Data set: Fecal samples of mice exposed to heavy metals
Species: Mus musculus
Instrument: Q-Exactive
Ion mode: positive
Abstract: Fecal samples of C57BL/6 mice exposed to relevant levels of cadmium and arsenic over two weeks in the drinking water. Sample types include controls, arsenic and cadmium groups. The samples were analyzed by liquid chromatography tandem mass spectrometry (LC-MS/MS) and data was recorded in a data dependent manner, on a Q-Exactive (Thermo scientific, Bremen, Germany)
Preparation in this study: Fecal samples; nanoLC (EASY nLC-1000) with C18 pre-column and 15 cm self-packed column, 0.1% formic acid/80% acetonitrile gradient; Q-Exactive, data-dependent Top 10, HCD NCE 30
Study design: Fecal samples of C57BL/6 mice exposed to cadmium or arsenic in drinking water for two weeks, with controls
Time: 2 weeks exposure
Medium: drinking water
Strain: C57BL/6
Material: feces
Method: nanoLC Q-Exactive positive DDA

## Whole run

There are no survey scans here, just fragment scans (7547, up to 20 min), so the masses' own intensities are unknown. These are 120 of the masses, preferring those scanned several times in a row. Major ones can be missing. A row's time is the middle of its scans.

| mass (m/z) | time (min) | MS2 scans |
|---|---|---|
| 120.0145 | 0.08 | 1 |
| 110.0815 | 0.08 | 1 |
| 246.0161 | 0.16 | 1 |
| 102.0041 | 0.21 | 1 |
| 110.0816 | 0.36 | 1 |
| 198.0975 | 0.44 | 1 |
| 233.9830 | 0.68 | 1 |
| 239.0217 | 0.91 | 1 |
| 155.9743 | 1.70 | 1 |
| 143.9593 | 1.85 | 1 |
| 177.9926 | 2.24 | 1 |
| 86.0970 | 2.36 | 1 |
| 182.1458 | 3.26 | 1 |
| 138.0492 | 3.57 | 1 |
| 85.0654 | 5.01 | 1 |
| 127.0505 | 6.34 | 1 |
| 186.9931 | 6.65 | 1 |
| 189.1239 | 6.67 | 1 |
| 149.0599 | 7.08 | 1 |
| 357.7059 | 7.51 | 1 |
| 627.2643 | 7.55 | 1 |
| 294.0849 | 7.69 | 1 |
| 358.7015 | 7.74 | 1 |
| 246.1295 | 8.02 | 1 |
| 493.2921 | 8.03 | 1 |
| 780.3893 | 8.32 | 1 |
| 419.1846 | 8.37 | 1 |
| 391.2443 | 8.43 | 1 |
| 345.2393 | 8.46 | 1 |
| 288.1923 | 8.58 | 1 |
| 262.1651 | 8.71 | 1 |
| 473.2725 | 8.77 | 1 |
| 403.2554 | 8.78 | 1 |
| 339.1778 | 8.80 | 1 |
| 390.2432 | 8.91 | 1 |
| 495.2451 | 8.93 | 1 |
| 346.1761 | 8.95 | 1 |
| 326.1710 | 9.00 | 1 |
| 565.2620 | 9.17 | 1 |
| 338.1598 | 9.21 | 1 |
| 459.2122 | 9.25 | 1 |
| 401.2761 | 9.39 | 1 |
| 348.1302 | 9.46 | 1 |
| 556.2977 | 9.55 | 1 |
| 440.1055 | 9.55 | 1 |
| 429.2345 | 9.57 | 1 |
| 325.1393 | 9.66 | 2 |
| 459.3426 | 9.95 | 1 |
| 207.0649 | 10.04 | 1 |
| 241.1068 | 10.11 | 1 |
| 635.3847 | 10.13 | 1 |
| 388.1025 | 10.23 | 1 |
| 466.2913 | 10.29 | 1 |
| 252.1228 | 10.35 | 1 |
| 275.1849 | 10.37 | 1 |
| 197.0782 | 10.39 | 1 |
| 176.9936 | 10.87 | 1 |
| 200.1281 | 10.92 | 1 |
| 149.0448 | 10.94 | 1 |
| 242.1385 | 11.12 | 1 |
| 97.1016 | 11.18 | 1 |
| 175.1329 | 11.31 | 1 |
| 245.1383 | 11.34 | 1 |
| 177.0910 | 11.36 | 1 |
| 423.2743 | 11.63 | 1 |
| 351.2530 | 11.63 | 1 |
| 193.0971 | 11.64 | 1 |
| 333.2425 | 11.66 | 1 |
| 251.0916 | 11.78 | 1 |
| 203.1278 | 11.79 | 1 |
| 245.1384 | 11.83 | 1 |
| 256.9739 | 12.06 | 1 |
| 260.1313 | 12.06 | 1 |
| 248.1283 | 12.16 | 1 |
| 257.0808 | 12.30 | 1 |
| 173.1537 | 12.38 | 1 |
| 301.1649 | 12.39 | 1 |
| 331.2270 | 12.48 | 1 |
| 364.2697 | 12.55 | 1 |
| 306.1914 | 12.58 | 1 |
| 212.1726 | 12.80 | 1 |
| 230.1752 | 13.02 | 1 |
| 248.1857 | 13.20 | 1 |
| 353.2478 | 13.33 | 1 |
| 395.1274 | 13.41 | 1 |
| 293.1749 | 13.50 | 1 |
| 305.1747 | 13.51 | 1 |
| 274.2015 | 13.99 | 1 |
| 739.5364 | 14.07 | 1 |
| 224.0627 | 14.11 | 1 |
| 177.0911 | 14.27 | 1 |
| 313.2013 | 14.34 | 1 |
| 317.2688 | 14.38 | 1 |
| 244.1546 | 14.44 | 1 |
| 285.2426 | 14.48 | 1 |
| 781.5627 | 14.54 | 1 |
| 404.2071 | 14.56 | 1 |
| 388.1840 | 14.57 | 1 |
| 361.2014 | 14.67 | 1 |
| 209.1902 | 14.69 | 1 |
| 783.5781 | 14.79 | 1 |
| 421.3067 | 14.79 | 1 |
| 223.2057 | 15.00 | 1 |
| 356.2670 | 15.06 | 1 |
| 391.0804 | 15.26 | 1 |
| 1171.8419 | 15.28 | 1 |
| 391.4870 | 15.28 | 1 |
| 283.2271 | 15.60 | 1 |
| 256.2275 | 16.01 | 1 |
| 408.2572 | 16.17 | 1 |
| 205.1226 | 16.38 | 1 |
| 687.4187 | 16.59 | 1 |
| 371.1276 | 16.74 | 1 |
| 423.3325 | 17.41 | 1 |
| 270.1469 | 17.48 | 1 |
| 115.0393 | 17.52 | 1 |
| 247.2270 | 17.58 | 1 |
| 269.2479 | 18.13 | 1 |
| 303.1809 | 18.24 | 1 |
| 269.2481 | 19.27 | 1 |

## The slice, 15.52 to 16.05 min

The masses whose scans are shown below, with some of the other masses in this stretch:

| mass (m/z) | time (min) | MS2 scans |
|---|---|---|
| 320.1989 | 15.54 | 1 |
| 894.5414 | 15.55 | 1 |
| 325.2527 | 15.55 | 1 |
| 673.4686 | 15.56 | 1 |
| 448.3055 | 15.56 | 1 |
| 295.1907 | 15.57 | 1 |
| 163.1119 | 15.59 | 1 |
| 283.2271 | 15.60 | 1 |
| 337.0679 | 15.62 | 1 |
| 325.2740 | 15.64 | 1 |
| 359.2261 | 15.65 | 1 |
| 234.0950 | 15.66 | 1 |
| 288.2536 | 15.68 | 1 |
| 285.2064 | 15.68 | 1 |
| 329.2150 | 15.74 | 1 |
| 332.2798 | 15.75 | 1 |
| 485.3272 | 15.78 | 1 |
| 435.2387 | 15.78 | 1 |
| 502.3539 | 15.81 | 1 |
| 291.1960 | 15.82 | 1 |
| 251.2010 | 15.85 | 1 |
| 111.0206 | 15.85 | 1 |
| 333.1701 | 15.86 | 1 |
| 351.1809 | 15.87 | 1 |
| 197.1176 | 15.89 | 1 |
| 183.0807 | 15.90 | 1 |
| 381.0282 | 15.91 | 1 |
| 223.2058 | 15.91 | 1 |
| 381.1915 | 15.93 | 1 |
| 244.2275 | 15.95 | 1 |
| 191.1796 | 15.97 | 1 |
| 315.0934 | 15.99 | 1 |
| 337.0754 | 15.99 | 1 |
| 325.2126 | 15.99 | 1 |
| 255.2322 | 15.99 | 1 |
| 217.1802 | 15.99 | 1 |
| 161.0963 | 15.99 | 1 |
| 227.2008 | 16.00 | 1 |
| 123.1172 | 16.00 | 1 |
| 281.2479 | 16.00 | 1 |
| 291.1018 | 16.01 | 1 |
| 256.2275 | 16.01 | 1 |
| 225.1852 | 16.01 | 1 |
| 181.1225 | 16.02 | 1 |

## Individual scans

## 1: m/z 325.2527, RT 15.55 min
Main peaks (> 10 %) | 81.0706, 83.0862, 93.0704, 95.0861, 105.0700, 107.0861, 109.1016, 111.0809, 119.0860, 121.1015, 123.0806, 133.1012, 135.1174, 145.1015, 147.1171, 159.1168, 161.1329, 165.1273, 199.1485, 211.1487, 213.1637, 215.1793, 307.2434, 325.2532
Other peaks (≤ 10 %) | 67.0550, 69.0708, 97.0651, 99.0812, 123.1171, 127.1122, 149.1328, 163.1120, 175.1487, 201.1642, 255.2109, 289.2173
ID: Composition C23H33O+; not identified further.
Peaks:
67.0550 C5H7+
69.0708 C5H9+
81.0706 C6H9+
83.0862 C6H11+
93.0704 C7H9+
95.0861 C7H11+
97.0651 C6H9O+
99.0812 C6H11O+
105.0700 C8H9+
107.0861 C8H11+
109.1016 C8H13+
111.0809 C7H11O+
119.0860 C9H11+
121.1015 C9H13+
123.0806 C8H11O+
123.1171 C9H15+
127.1122 C8H15O+ (C15H18 lost)
133.1012 C10H13+ (C13H20O lost)
135.1174 C10H15+ (C13H18O lost)
145.1015 C11H13+ (C12H20O lost)
147.1171 C11H15+ (C12H18O lost)
149.1328 C11H17+ (C12H16O lost)
159.1168 C12H15+ (C11H18O lost)
161.1329 C12H17+ (C11H16O lost)
163.1120 C11H15O+ (C12H18 lost)
165.1273 C11H17O+ (C12H16 lost)
175.1487 C13H19+ (C10H14O lost)
199.1485 C15H19+ (C8H14O lost)
201.1642 C15H21+ (C8H12O lost)
211.1487 C16H19+ (C7H14O lost)
213.1637 C16H21+ (C7H12O lost)
215.1793 C16H23+ (C7H10O lost)
255.2109 C19H27+ (C4H6O lost)
307.2434 C23H31+ (H2O lost)
325.2532 precursor

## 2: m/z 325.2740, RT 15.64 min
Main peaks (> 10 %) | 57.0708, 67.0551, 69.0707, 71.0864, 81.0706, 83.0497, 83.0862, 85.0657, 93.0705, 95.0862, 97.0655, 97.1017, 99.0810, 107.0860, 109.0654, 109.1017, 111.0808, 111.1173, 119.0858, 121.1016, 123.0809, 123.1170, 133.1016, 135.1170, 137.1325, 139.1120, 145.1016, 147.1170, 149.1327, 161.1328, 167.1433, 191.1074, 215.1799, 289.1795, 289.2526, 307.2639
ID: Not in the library, but it fragments like FA 18:2;O offset by +28.0313 = +C2H4. 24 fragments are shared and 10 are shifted. That gives C20H36O3 ([M+H]+). Probably C2H4 more (chain two carbons longer, or two methyls); the site is not known. The formula is firmer than the structure.
Peaks:
57.0708 C4H9+
67.0551 C5H7+
69.0707 C5H9+
71.0864 C5H11+
81.0706 C6H9+
83.0497 C5H7O+
83.0862 C6H11+
85.0657 C5H9O+
93.0705 C7H9+
95.0862 C7H11+
97.0655 C6H9O+
97.1017 C7H13+
99.0810 C6H11O+
107.0860 C8H11+
109.1017 C8H13+
111.0808 C7H11O+
111.1173 C8H15+
119.0858 C9H11+
121.1016 C9H13+
123.1170 C9H15+
133.1016 C10H13+
135.1170 C10H15+ (C10H22O3 lost)
137.1325 C10H17+ (C10H20O3 lost)
139.1120 C9H15O+ (C11H22O2 lost)
145.1016 C11H13+
147.1170 C11H15+
149.1327 C11H17+ (C9H20O3 lost)
161.1328 C12H17+
167.1433 C11H19O+ (C9H18O2 lost)
289.2526 C20H33O+ (2 H2O lost)
307.2639 C20H35O2+ (H2O lost)

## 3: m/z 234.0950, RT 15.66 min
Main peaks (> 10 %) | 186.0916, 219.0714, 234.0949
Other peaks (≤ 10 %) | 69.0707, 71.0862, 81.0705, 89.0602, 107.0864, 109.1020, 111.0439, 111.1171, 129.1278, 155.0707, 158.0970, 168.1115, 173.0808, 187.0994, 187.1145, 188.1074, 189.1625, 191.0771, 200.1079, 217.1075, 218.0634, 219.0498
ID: Ion C13H16NOS+, likely [M+H]+ of C13H15NOS; structure open.
Peaks:
69.0707 C5H9+ (C8H7NOS lost)
158.0970 C11H12N+ (C2H4OS lost)
186.0916 C12H12NO+ (CH4S lost)
188.1074 C12H14NO+ (CH2S lost)
200.1079 C13H14NO+ (H2S lost)
218.0634 C12H12NOS+ (CH4 lost)
219.0714 C12H13NOS+•
234.0949 precursor

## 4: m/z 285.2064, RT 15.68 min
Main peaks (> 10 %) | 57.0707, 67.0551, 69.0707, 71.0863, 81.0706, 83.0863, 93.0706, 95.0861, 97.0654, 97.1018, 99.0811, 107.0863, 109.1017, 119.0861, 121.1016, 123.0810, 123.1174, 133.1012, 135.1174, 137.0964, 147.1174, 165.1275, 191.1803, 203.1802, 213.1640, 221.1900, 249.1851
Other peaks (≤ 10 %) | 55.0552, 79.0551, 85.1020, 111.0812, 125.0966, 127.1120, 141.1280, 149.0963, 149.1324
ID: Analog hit: Nephromopsic acid | CCCCCCCCCCCCCC1OC(=O)C(C)C1C(=O)O | [M+H]+ | delta -42.0470 | -C3H6. (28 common, 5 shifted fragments) That gives C16H28O4 ([M+H]+). Treat the relationship as a lead only.
Peaks:
55.0552 C4H7+
57.0707 C4H9+
67.0551 C5H7+
69.0707 C5H9+
71.0863 C5H11+
79.0551 C6H7+
81.0706 C6H9+
83.0863 C6H11+
85.1020 C6H13+
93.0706 C7H9+ (C9H20O4 lost)
95.0861 C7H11+ (C9H18O4 lost)
97.0654 C6H9O+ (C10H20O3 lost)
97.1018 C7H13+ (C9H16O4 lost)
107.0863 C8H11+ (C8H18O4 lost)
109.1017 C8H13+ (C8H16O4 lost)
119.0861 C9H11+
121.1016 C9H13+ (C7H16O4 lost)
123.0810 C8H11O+ (C8H18O3 lost)
123.1174 C9H15+ (C7H14O4 lost)
133.1012 C10H13+
135.1174 C10H15+ (C6H14O4 lost)
137.0964 C9H13O+ (C7H16O3 lost)
147.1174 C11H15+
203.1802 C15H23+
221.1900 C15H25O+ (CH2O2 + H2O lost)
249.1851 C16H25O2+ (2 H2O lost)

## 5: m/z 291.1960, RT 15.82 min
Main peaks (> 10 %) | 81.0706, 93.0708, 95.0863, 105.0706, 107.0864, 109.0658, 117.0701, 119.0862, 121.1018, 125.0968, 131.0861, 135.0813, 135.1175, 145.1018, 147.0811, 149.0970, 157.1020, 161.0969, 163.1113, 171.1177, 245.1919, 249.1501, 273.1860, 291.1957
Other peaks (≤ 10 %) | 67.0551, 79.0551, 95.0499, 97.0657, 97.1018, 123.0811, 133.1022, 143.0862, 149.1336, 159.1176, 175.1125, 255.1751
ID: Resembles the [M+H-2H2O]+ spectrum of FA 18:2;O3 (m/z 293.2111); the precursor differs by -H2. 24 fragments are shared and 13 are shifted. That gives C18H27O3+. The formula is firmer than the structure.
Peaks:
67.0551 C5H7+
79.0551 C6H7+
81.0706 C6H9+
93.0708 C7H9+ (C11H18O3 lost)
95.0499 C6H7O+ (C12H20O2 lost)
95.0863 C7H11+ (C11H16O3 lost)
97.0657 C6H9O+ (C12H18O2 lost)
97.1018 C7H13+ (C11H14O3 lost)
105.0706 C8H9+ (C10H18O3 lost)
107.0864 C8H11+ (C10H16O3 lost)
109.0658 C7H9O+ (C11H18O2 lost)
117.0701 C9H9+ (C9H18O3 lost)
119.0862 C9H11+ (C9H16O3 lost)
121.1018 C9H13+ (C9H14O3 lost)
123.0811 C8H11O+ (C10H16O2 lost)
125.0968 C8H13O+ (C10H14O2 lost)
131.0861 C10H11+ (C8H16O3 lost)
133.1022 C10H13+ (C8H14O3 lost)
135.0813 C9H11O+ (C9H16O2 lost)
135.1175 C10H15+ (C8H12O3 lost)
143.0862 C11H11+ (C7H16O3 lost)
145.1018 C11H13+ (C7H14O3 lost)
147.0811 C10H11O+ (C8H16O2 lost)
149.0970 C10H13O+ (C8H14O2 lost)
149.1336 C11H17+ (C7H10O3 lost)
157.1020 C12H13+ (C6H14O3 lost)
159.1176 C12H15+ (C6H12O3 lost)
161.0969 C11H13O+ (C7H14O2 lost)
171.1177 C13H15+ (C5H12O3 lost)
245.1919 C17H25O+ (CH2O2 lost)
255.1751 C18H23O+ (2 H2O lost)
273.1860 C18H25O2+ (H2O lost)
291.1957 precursor

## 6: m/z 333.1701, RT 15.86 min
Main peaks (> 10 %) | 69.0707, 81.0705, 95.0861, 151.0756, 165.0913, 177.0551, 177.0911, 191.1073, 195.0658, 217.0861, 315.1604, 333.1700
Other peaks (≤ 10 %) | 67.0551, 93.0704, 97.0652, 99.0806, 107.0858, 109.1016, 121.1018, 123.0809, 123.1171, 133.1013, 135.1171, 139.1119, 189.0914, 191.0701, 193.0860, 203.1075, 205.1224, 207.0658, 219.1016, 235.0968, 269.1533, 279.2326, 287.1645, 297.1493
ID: Composition C19H25O5+; not identified further.
Peaks:
67.0551 C5H7+
69.0707 C5H9+
81.0705 C6H9+
93.0704 C7H9+
95.0861 C7H11+
97.0652 C6H9O+
99.0806 C6H11O+
107.0858 C8H11+
109.1016 C8H13+
121.1018 C9H13+
123.0809 C8H11O+
123.1171 C9H15+
133.1013 C10H13+
135.1171 C10H15+ (C9H10O5 lost)
139.1119 C9H15O+ (C10H10O4 lost)
151.0756 C9H11O2+ (C10H14O3 lost)
165.0913 C10H13O2+ (C9H12O3 lost)
177.0551 C10H9O3+ (C9H16O2 lost)
177.0911 C11H13O2+ (C8H12O3 lost)
189.0914 C12H13O2+ (C7H12O3 lost)
191.0701 C11H11O3+ (C8H14O2 lost)
191.1073 C12H15O2+ (C7H10O3 lost)
193.0860 C11H13O3+ (C8H12O2 lost)
195.0658 C10H11O4+ (C9H14O lost)
203.1075 C13H15O2+ (C6H10O3 lost)
205.1224 C13H17O2+ (C6H8O3 lost)
207.0658 C11H11O4+ (C8H14O lost)
217.0861 C13H13O3+ (C6H12O2 lost)
219.1016 C13H15O3+ (C6H10O2 lost)
235.0968 C13H15O4+ (C6H10O lost)
287.1645 C18H23O3+ (CH2O2 lost)
297.1493 C19H21O3+ (2 H2O lost)
315.1604 C19H23O4+ (H2O lost)
333.1700 precursor

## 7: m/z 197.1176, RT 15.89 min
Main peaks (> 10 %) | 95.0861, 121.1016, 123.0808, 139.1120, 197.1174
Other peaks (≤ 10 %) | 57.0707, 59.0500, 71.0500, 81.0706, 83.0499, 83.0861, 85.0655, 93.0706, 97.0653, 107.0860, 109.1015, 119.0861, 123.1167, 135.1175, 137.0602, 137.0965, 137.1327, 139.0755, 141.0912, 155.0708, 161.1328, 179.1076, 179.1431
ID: Composition C11H17O3+; not identified further.
Peaks:
59.0500 C3H7O+ (C8H10O2 lost)
81.0706 C6H9+ (C5H8O3 lost)
83.0499 C5H7O+ (C6H10O2 lost)
83.0861 C6H11+ (C5H6O3 lost)
95.0861 C7H11+ (C4H6O3 lost)
97.0653 C6H9O+ (C5H8O2 lost)
109.1015 C8H13+ (C3H4O3 lost)
119.0861 C9H11+ (C2H6O3 lost)
121.1016 C9H13+ (C2H4O3 lost)
123.0808 C8H11O+ (C3H6O2 lost)
135.1175 C10H15+ (CH2O3 lost)
137.0965 C9H13O+ (C2H4O2 lost)
139.1120 C9H15O+ (C2H2O2 lost)
155.0708 C8H11O3+ (C3H6 lost)
179.1076 C11H15O2+ (H2O lost)
197.1174 precursor

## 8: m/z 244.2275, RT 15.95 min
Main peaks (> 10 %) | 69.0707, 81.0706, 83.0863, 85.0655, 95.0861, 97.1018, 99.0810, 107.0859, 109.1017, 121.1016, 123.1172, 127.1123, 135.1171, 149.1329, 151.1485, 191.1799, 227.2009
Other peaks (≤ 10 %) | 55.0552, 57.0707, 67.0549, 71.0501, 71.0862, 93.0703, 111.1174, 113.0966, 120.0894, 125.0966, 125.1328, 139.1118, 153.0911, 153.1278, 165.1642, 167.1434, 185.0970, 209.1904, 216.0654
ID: Composition C14H30NO2+; not identified further.
Peaks:
57.0707 C4H9+ (C10H21NO2 lost)
69.0707 C5H9+ (C9H21NO2 lost)
81.0706 C6H9+
83.0863 C6H11+ (C8H19NO2 lost)
85.0655 C5H9O+ (C9H21NO lost)
95.0861 C7H11+
97.1018 C7H13+ (C7H17NO2 lost)
99.0810 C6H11O+ (C8H19NO lost)
107.0859 C8H11+
109.1017 C8H13+
111.1174 C8H15+ (C6H15NO2 lost)
113.0966 C7H13O+ (C7H17NO lost)
121.1016 C9H13+
123.1172 C9H15+
125.0966 C8H13O+
127.1123 C8H15O+ (C6H15NO lost)
149.1329 C11H17+
151.1485 C11H19+
165.1642 C12H21+
191.1799 C14H23+ (2 H2O + NH3 lost)
209.1904 C14H25O+ (H2O + NH3 lost)
227.2009 C14H27O2+ (NH3 lost)

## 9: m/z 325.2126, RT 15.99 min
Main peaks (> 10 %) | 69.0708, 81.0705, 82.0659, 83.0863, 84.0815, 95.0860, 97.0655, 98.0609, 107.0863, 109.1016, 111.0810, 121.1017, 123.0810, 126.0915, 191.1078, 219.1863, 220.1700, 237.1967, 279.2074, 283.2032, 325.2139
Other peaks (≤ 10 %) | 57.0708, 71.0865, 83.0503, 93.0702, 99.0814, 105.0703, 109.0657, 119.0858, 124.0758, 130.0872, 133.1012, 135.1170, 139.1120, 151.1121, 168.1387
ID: Composition C17H29N2O4+; not identified further. Likely class: Carboxylic acids and derivatives.
Peaks:
57.0708 C4H9+
69.0708 C5H9+
71.0865 C5H11+
81.0705 C6H9+
82.0659 C5H8N+
83.0503 C5H7O+
83.0863 C6H11+
84.0815 C5H10N+
93.0702 C7H9+
95.0860 C7H11+
97.0655 C6H9O+
98.0609 C5H8NO+
99.0814 C6H11O+
105.0703 C8H9+
107.0863 C8H11+
109.0657 C7H9O+
109.1016 C8H13+
111.0810 C7H11O+
119.0858 C9H11+
121.1017 C9H13+
123.0810 C8H11O+
124.0758 C7H10NO+
126.0915 C7H12NO+ (C10H17NO3 lost)
130.0872 C6H12NO2+ (C11H17NO2 lost)
133.1012 C10H13+ (C7H16N2O4 lost)
135.1170 C10H15+ (C7H14N2O4 lost)
139.1120 C9H15O+ (C8H14N2O3 lost)
151.1121 C10H15O+ (C7H14N2O3 lost)
168.1387 C10H18NO+ (C7H11NO3 lost)
191.1078 C12H15O2+ (C5H14N2O2 lost)
219.1863 C14H23N2+ (C3H6O4 lost)
220.1700 C14H22NO+ (C3H7NO3 lost)
237.1967 C14H25N2O+ (C3H4O3 lost)
279.2074 C16H27N2O2+ (CH2O2 lost)
283.2032 C15H27N2O3+ (C2H2O lost)
325.2139 precursor

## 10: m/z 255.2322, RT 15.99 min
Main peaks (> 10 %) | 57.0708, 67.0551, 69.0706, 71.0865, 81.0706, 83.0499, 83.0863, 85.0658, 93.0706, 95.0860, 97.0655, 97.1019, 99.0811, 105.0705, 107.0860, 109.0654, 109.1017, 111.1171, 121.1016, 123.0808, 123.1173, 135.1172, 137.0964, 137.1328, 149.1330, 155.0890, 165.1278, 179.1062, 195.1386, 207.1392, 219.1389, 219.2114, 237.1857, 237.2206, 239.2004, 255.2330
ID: Composition C16H31O2+; not identified further.
Peaks:
57.0708 C4H9+ (C12H22O2 lost)
67.0551 C5H7+ (C11H24O2 lost)
69.0706 C5H9+ (C11H22O2 lost)
71.0865 C5H11+ (C11H20O2 lost)
81.0706 C6H9+ (C10H22O2 lost)
83.0499 C5H7O+ (C11H24O lost)
83.0863 C6H11+ (C10H20O2 lost)
85.0658 C5H9O+ (C11H22O lost)
93.0706 C7H9+
95.0860 C7H11+ (C9H20O2 lost)
97.0655 C6H9O+ (C10H22O lost)
97.1019 C7H13+ (C9H18O2 lost)
99.0811 C6H11O+ (C10H20O lost)
105.0705 C8H9+
107.0860 C8H11+
109.0654 C7H9O+
109.1017 C8H13+ (C8H18O2 lost)
111.1171 C8H15+ (C8H16O2 lost)
121.1016 C9H13+
123.0808 C8H11O+
123.1173 C9H15+ (C7H16O2 lost)
135.1172 C10H15+
137.0964 C9H13O+
137.1328 C10H17+ (C6H14O2 lost)
219.2114 C16H27+ (2 H2O lost)
239.2004 C15H27O2+ (CH4 lost)
255.2330 precursor

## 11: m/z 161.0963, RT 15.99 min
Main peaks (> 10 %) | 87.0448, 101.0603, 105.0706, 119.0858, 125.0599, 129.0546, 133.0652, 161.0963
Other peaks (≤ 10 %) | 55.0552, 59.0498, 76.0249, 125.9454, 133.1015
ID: Composition C11H13O+; not identified further.
Peaks:
55.0552 C4H7+ (C7H6O lost)
59.0498 C3H7O+ (C8H6 lost)
105.0706 C8H9+ (C3H4O lost)
119.0858 C9H11+ (C2H2O lost)
133.0652 C9H9O+ (C2H4 lost)
133.1015 C10H13+ (CO lost)
161.0963 precursor
Chance of each structure for C11H14O2 [M+H-H2O]+:
3-(4-ethylphenyl)propanoic Acid, CCc1ccc(CCC(=O)O)cc1 (0.11)
Ethyl 3-phenylpropionate, CCOC(=O)CCc1ccccc1 (0.04)
other (0.85)

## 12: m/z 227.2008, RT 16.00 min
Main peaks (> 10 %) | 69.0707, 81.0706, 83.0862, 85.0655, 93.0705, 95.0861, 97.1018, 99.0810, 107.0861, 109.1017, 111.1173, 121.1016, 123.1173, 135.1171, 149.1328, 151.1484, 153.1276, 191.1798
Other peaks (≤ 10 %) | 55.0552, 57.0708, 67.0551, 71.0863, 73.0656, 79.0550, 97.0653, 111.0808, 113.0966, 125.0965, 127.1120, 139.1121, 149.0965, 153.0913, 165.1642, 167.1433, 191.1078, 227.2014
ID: Composition C14H27O2+; not identified further.
Peaks:
55.0552 C4H7+ (C10H20O2 lost)
57.0708 C4H9+ (C10H18O2 lost)
67.0551 C5H7+ (C9H20O2 lost)
69.0707 C5H9+ (C9H18O2 lost)
71.0863 C5H11+ (C9H16O2 lost)
73.0656 C4H9O+ (C10H18O lost)
79.0550 C6H7+
81.0706 C6H9+ (C8H18O2 lost)
83.0862 C6H11+ (C8H16O2 lost)
85.0655 C5H9O+ (C9H18O lost)
93.0705 C7H9+
95.0861 C7H11+ (C7H16O2 lost)
97.0653 C6H9O+ (C8H18O lost)
97.1018 C7H13+ (C7H14O2 lost)
99.0810 C6H11O+ (C8H16O lost)
107.0861 C8H11+
109.1017 C8H13+ (C6H14O2 lost)
111.0808 C7H11O+ (C7H16O lost)
111.1173 C8H15+ (C6H12O2 lost)
113.0966 C7H13O+ (C7H14O lost)
121.1016 C9H13+
123.1173 C9H15+ (C5H12O2 lost)
125.0965 C8H13O+ (C6H14O lost)
127.1120 C8H15O+ (C6H12O lost)
139.1121 C9H15O+ (C5H12O lost)
149.1328 C11H17+
151.1484 C11H19+ (C3H8O2 lost)
153.1276 C10H17O+ (C4H10O lost)
165.1642 C12H21+ (C2H6O2 lost)
167.1433 C11H19O+ (C3H8O lost)
191.1798 C14H23+ (2 H2O lost)
227.2014 precursor

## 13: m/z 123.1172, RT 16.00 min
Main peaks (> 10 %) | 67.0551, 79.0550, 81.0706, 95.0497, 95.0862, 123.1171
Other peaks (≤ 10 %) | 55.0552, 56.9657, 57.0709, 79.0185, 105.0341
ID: Composition C9H15+; not identified further.
Peaks:
57.0709 C4H9+ (C5H6 lost)
67.0551 C5H7+ (C4H8 lost)
79.0550 C6H7+ (C3H8 lost)
81.0706 C6H9+ (C3H6 lost)
95.0862 C7H11+ (C2H4 lost)
123.1171 precursor

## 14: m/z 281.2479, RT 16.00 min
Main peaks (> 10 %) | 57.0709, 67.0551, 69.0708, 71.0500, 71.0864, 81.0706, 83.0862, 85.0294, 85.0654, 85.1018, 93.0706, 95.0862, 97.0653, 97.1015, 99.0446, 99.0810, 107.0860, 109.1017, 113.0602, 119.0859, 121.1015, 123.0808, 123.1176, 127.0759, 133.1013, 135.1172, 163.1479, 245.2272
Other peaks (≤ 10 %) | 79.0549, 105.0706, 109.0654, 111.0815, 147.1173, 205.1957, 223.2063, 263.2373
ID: Composition C18H33O2+; not identified further.
Peaks:
57.0709 C4H9+
67.0551 C5H7+
69.0708 C5H9+
71.0500 C4H7O+
71.0864 C5H11+
79.0549 C6H7+
81.0706 C6H9+
83.0862 C6H11+ (C12H22O2 lost)
85.0294 C4H5O2+ (C14H28 lost)
85.0654 C5H9O+ (C13H24O lost)
85.1018 C6H13+ (C12H20O2 lost)
93.0706 C7H9+ (C11H24O2 lost)
95.0862 C7H11+ (C11H22O2 lost)
97.0653 C6H9O+ (C12H24O lost)
97.1015 C7H13+ (C11H20O2 lost)
99.0446 C5H7O2+ (C13H26 lost)
99.0810 C6H11O+ (C12H22O lost)
105.0706 C8H9+
107.0860 C8H11+ (C10H22O2 lost)
109.0654 C7H9O+ (C11H24O lost)
109.1017 C8H13+ (C10H20O2 lost)
111.0815 C7H11O+ (C11H22O lost)
113.0602 C6H9O2+ (C12H24 lost)
119.0859 C9H11+
121.1015 C9H13+ (C9H20O2 lost)
123.0808 C8H11O+ (C10H22O lost)
123.1176 C9H15+ (C9H18O2 lost)
127.0759 C7H11O2+ (C11H22 lost)
133.1013 C10H13+
135.1172 C10H15+ (C8H18O2 lost)
147.1173 C11H15+
163.1479 C12H19+ (C6H14O2 lost)
205.1957 C15H25+ (C3H8O2 lost)
223.2063 C15H27O+ (C3H6O lost)
245.2272 C18H29+ (2 H2O lost)
263.2373 C18H31O+ (H2O lost)
Chance of each structure for C18H32O2 [M+H]+:
octadec-9-ene-2,5-dione, CCCCCCCCC=CCCCC(=O)CCC(C)=O (0.06)
other (0.94)

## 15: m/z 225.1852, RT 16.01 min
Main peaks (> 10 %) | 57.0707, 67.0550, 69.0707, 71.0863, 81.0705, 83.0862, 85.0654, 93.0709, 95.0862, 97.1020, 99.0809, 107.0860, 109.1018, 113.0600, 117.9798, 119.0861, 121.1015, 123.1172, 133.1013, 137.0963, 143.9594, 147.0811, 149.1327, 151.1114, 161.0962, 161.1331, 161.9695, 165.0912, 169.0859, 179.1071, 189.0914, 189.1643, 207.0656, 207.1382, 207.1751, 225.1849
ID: Composition C14H25O2+; not identified further.
Peaks:
57.0707 C4H9+ (C10H16O2 lost)
67.0550 C5H7+ (C9H18O2 lost)
69.0707 C5H9+ (C9H16O2 lost)
71.0863 C5H11+ (C9H14O2 lost)
81.0705 C6H9+ (C8H16O2 lost)
83.0862 C6H11+ (C8H14O2 lost)
85.0654 C5H9O+ (C9H16O lost)
93.0709 C7H9+ (C7H16O2 lost)
95.0862 C7H11+ (C7H14O2 lost)
97.1020 C7H13+ (C7H12O2 lost)
99.0809 C6H11O+ (C8H14O lost)
107.0860 C8H11+ (C6H14O2 lost)
109.1018 C8H13+ (C6H12O2 lost)
113.0600 C6H9O2+ (C8H16 lost)
119.0861 C9H11+
121.1015 C9H13+ (C5H12O2 lost)
123.1172 C9H15+ (C5H10O2 lost)
137.0963 C9H13O+ (C5H12O lost)
149.1327 C11H17+ (C3H8O2 lost)
151.1114 C10H15O+ (C4H10O lost)
161.1331 C12H17+
189.1643 C14H21+ (2 H2O lost)
207.1751 C14H23O+ (H2O lost)
225.1849 precursor

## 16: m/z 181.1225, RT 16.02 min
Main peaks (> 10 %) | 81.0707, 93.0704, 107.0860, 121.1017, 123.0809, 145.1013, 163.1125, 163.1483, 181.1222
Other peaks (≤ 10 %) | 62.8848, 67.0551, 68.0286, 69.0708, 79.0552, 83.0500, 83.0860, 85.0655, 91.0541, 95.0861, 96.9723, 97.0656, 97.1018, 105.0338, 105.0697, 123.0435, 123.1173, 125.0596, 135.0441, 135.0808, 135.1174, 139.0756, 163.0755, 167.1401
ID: Composition C11H17O2+; not identified further.
Peaks:
67.0551 C5H7+ (C6H10O2 lost)
79.0552 C6H7+ (C5H10O2 lost)
81.0707 C6H9+ (C5H8O2 lost)
83.0500 C5H7O+ (C6H10O lost)
83.0860 C6H11+ (C5H6O2 lost)
85.0655 C5H9O+ (C6H8O lost)
93.0704 C7H9+ (C4H8O2 lost)
95.0861 C7H11+ (C4H6O2 lost)
97.0656 C6H9O+ (C5H8O lost)
97.1018 C7H13+ (C4H4O2 lost)
105.0697 C8H9+ (C3H8O2 lost)
107.0860 C8H11+ (C3H6O2 lost)
121.1017 C9H13+ (C2H4O2 lost)
123.0809 C8H11O+ (C3H6O lost)
123.1173 C9H15+ (C2H2O2 lost)
125.0596 C7H9O2+ (C4H8 lost)
135.0808 C9H11O+ (C2H6O lost)
135.1174 C10H15+ (CH2O2 lost)
139.0756 C8H11O2+ (C3H6 lost)
145.1013 C11H13+ (2 H2O lost)
163.1125 C11H15O+ (H2O lost)
181.1222 precursor

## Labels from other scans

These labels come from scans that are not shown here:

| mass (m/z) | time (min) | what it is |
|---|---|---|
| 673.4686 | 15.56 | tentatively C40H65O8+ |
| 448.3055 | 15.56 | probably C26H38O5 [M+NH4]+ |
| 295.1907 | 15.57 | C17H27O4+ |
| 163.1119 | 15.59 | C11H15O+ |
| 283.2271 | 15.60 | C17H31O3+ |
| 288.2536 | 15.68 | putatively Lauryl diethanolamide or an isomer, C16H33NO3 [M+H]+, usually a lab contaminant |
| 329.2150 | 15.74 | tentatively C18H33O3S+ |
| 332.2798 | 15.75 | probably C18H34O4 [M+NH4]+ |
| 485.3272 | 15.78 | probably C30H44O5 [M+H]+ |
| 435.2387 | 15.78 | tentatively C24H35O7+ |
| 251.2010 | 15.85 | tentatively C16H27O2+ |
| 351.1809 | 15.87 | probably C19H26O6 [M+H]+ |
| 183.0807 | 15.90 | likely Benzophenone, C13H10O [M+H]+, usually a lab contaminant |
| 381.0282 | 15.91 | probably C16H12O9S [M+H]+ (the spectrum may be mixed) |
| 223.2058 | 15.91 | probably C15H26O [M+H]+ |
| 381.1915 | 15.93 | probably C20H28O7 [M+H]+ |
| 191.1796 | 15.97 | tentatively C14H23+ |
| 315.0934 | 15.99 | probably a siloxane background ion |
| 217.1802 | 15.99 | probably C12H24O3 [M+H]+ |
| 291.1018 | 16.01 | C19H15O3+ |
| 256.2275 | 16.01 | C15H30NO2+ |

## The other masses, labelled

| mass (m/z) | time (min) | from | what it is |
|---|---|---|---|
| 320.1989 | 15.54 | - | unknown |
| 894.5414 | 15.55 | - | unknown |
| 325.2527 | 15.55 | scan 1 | C23H33O+ |
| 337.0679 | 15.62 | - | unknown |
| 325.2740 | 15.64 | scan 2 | probably C20H36O3 [M+H]+ |
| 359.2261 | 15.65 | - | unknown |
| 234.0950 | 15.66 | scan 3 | probably C13H15NOS [M+H]+ |
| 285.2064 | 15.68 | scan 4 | probably C16H28O4 [M+H]+ |
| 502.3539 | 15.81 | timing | probably [M+NH4]+ of the molecule that gives 485.3272 (C30H44O5) |
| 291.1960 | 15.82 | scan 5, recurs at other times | C18H27O3+ (perhaps background, or a peak's tail) |
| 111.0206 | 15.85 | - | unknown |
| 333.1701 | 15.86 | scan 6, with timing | probably [M+H-H2O]+ of the molecule that gives 351.1809 (C19H26O6) |
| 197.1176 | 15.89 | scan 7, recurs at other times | C11H17O3+ (perhaps background, or a peak's tail) |
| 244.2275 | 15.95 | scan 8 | C14H30NO2+ |
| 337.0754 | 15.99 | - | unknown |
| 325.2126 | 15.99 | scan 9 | C17H29N2O4+ |
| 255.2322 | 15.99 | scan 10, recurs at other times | C16H31O2+ (perhaps background, or a peak's tail) |
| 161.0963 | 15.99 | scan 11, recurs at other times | C11H13O+ (perhaps background, or a peak's tail) |
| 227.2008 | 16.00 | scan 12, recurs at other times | C14H27O2+ (perhaps background, or a peak's tail) |
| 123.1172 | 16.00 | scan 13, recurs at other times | C9H15+ (perhaps background, or a peak's tail) |
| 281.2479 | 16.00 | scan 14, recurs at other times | C18H33O2+ (perhaps background, or a peak's tail) |
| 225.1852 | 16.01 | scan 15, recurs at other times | C14H25O2+ (perhaps background, or a peak's tail) |
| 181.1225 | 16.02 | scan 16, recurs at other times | C11H17O2+ (perhaps background, or a peak's tail) |

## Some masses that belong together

- At 15.78 min, 2 masses probably come from one molecule, C30H44O5: 485.3272 [M+H]+ and 502.3539 [M+NH4]+.
- At 15.87 min, 2 masses probably come from one molecule, C19H26O6: 351.1809 [M+H]+ and 333.1701 [M+H-H2O]+.